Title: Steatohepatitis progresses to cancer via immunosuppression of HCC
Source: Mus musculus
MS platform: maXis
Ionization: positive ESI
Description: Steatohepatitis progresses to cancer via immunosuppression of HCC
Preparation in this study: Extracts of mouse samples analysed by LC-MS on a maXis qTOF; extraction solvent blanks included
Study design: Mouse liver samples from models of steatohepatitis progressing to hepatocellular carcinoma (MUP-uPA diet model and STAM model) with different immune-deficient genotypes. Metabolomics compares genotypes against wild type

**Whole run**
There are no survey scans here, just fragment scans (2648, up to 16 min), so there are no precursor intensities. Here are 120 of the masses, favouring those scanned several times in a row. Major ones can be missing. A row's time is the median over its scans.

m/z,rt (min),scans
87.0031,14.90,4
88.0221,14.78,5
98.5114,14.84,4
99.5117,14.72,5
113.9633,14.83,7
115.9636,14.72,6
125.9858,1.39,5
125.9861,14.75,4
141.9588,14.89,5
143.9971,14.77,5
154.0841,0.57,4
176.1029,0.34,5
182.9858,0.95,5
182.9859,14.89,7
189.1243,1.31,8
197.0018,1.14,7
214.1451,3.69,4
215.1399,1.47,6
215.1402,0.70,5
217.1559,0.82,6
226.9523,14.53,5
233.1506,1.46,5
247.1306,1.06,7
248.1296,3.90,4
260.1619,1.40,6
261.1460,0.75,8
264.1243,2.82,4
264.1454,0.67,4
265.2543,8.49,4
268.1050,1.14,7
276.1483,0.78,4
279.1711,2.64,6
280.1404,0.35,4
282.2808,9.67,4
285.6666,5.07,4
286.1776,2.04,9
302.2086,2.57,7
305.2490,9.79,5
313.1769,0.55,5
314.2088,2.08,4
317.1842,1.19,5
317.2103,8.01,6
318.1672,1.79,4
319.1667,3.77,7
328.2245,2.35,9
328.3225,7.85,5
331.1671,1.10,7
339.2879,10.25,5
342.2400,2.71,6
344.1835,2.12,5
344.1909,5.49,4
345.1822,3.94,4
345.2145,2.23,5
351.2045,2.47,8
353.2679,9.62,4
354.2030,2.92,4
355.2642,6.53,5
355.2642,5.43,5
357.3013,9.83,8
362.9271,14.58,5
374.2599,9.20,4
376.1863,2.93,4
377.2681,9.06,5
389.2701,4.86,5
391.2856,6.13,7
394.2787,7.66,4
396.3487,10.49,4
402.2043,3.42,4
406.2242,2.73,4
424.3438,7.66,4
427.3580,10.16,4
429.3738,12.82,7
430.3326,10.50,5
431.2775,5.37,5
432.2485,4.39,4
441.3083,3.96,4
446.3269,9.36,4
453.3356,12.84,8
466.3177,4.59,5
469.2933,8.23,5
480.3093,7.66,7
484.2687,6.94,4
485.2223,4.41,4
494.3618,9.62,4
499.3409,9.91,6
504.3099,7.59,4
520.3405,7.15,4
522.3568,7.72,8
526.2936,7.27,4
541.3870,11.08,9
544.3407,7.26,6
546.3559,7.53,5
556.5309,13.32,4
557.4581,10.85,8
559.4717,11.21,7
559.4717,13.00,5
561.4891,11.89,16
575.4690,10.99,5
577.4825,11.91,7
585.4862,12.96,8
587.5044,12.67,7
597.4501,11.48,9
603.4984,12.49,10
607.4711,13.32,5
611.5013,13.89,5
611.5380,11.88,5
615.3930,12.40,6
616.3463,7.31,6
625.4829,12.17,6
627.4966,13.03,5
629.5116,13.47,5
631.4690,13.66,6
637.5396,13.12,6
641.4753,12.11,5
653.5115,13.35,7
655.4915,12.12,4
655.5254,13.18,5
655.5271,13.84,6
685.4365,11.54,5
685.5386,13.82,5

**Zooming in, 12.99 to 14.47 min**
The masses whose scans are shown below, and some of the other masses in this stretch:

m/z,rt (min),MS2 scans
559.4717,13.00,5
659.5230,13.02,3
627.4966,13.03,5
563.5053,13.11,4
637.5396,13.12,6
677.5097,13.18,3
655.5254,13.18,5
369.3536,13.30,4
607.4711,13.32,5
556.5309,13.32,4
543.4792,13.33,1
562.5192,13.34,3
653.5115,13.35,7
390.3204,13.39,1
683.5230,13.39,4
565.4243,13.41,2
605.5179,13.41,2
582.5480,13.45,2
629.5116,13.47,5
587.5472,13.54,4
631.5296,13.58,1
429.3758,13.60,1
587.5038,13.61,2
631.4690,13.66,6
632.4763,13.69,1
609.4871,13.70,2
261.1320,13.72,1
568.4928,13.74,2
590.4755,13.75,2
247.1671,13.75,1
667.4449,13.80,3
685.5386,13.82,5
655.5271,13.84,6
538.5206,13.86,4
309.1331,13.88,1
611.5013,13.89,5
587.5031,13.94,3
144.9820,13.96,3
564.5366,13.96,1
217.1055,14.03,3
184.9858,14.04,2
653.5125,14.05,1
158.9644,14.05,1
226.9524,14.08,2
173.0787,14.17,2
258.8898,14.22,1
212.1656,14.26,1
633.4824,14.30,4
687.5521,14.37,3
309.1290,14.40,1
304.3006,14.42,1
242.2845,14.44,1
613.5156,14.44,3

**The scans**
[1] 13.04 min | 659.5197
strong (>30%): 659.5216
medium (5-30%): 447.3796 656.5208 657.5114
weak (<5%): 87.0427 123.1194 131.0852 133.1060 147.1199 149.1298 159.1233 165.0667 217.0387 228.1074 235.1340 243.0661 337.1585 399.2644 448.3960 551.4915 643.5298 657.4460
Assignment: Best ion formula, uncertain: C39H72NaO6+. Another ion of the same compound would help confirm this.

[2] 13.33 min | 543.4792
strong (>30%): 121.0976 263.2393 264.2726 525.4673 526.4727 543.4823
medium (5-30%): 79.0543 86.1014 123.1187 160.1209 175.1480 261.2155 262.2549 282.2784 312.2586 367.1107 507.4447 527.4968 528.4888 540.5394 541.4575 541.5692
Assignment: Precursor loses H2O to 525.4673. By mass alone: 79.0543 C6H7+.

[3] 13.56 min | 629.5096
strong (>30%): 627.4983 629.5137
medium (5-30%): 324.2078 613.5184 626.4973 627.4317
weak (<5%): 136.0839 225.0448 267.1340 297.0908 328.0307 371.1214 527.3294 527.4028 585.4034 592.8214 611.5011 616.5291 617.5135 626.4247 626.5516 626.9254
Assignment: Ranked ion formulas (unconfirmed): C35H69N2O7+ 0.38.

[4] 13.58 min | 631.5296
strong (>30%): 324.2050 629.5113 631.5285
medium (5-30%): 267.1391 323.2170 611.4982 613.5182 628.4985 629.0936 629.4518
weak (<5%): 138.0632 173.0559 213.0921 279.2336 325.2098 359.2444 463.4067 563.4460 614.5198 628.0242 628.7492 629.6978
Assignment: Best ion formula, uncertain: C40H71O5+. This scan alone may not settle the call.

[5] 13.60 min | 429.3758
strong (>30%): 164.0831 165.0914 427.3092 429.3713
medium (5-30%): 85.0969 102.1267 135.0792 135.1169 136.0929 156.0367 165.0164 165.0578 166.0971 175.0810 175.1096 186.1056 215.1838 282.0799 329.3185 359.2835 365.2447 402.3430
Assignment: Ion formula C29H49O2+; adduct and structure open. This scan alone may not settle the call.

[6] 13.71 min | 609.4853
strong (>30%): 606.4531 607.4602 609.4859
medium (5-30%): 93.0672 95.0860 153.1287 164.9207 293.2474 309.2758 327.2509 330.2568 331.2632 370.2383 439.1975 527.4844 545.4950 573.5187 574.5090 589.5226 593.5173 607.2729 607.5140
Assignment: Best ion formula, uncertain: C40H65O4+. This scan alone may not settle the call.

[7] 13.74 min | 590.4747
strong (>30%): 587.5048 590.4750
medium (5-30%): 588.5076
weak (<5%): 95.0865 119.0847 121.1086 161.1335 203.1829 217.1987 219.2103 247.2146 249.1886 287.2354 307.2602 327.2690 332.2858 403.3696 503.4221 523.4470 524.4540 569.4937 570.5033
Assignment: Best ion formula, uncertain: C34H65NNaO5+.

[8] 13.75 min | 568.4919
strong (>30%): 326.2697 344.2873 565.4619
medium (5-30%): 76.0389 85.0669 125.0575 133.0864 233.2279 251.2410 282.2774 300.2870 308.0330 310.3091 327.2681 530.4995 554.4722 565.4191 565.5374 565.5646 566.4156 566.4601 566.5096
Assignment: By mass alone: 133.0864 C6H13O3+, 76.0389 C2H6NO2+.

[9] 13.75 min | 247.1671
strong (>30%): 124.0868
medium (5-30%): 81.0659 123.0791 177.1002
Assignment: Best ion formula, uncertain: C12H19N6+. This scan alone may not settle the call.
Peak assignments: 124.0868 C6H10N3+; 123.0791 C6H9N3+•

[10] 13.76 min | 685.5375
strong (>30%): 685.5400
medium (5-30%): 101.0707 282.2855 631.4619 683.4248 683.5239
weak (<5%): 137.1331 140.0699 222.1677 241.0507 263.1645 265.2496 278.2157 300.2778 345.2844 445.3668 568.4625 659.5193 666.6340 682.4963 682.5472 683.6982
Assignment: By mass alone: 137.1331 C10H17+, 101.0707 C4H9N2O+.

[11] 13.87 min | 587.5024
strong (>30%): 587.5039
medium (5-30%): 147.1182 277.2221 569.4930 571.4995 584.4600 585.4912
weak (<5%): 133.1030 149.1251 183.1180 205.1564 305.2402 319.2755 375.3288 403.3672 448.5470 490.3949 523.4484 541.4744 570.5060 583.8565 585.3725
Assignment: Best ion formula, uncertain: C38H67O4+. This scan alone may not settle the call.

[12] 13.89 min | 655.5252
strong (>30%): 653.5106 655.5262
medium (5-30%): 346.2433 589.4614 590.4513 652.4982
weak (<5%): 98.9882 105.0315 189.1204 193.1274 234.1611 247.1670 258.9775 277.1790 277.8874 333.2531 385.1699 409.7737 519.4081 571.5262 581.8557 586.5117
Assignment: Reads as inorganic or metal-containing ion. This scan alone may not settle the call.

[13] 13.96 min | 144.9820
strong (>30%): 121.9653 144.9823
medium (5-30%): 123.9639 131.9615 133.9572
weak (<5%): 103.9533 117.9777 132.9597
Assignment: Reads as inorganic or metal-containing ion.

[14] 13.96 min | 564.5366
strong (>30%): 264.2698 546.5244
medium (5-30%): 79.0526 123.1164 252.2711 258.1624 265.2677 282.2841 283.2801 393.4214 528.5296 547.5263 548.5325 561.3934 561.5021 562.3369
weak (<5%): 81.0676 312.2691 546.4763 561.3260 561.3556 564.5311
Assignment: Ion C36H70NO3+, likely [M+H]+ of C36H69NO3; structure open. This scan alone may not settle the call.
Peak assignments: 564.5311 C36H70NO3+ precursor; 546.5244 C36H68NO2+ (H2O lost); 264.2698 C18H34N+; 123.1164 C9H15+

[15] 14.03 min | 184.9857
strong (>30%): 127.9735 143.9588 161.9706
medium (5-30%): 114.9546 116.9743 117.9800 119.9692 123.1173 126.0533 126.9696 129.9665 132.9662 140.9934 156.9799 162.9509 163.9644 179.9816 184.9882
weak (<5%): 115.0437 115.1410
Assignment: Reads as inorganic or metal-containing ion.

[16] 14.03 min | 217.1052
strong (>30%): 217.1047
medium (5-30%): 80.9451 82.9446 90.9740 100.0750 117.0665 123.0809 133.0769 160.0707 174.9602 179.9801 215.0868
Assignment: Reads as inorganic or metal-containing ion. This scan alone may not settle the call.

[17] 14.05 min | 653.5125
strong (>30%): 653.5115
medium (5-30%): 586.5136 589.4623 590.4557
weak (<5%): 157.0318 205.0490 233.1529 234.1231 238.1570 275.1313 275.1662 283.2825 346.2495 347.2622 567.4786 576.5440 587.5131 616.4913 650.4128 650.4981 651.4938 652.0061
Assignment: Best ion formula, uncertain: C40H70NaO5+. Another ion of the same compound would help confirm this.

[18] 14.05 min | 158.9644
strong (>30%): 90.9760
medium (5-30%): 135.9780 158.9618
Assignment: Reads as salt cluster ion.

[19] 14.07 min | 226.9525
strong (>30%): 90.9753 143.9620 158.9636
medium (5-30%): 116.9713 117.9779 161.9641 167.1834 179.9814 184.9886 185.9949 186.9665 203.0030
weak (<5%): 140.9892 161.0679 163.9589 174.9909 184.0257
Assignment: Reads as salt cluster ion. This scan alone may not settle the call.

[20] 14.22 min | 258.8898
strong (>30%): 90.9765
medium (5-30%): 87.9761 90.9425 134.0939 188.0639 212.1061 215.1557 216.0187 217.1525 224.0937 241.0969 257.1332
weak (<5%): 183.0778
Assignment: Reads as salt cluster ion (CH5O4Cl2Na3K+). This scan alone may not settle the call.

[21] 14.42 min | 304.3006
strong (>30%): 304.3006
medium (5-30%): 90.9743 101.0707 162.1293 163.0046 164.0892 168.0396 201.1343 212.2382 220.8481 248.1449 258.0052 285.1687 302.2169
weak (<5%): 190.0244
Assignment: Ion formula C21H38N+; adduct and structure open.

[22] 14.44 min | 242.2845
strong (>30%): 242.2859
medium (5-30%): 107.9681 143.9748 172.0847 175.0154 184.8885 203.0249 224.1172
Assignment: Best ion formula, uncertain: C16H36N+.

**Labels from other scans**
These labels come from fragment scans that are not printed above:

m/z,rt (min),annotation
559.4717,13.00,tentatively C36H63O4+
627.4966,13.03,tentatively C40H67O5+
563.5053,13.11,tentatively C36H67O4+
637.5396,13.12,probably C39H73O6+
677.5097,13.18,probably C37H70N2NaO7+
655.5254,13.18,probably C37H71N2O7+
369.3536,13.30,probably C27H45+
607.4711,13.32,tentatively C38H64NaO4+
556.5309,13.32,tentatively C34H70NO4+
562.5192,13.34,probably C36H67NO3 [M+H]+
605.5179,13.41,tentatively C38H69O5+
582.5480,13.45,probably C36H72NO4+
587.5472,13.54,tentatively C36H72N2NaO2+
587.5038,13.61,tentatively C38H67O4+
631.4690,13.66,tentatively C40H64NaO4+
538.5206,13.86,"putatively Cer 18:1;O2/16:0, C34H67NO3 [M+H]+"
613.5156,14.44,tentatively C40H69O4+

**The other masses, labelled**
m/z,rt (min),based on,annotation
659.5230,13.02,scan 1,tentatively C39H72NaO6+
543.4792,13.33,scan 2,not assigned
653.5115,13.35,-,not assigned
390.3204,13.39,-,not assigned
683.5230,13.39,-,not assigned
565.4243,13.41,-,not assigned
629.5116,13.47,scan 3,not assigned
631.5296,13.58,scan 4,tentatively C40H71O5+
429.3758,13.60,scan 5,probably C29H49O2+
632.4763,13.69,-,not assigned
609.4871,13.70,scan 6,tentatively C40H65O4+
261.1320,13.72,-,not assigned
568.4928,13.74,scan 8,not assigned
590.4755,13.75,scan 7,tentatively C34H65NNaO5+
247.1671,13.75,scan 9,tentatively C12H19N6+
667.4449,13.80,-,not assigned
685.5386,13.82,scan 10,not assigned
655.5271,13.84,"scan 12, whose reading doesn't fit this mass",not assigned
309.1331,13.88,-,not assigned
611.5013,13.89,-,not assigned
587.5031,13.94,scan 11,tentatively C38H67O4+
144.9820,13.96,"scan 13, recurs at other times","probably an inorganic or metal-containing ion (perhaps background, or a peak's tail)"
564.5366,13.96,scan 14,probably C36H69NO3 [M+H]+
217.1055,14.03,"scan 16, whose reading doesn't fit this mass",not assigned
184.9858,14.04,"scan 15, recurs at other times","probably an inorganic or metal-containing ion (perhaps background, or a peak's tail)"
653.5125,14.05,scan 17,tentatively C40H70NaO5+
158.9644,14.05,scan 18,probably a salt cluster ion
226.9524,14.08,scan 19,probably a salt cluster ion
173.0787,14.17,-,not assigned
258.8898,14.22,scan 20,probably a salt cluster ion
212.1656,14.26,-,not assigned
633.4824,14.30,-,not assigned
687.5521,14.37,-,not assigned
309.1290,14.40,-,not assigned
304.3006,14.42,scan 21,probably C21H38N+
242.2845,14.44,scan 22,tentatively C16H36N+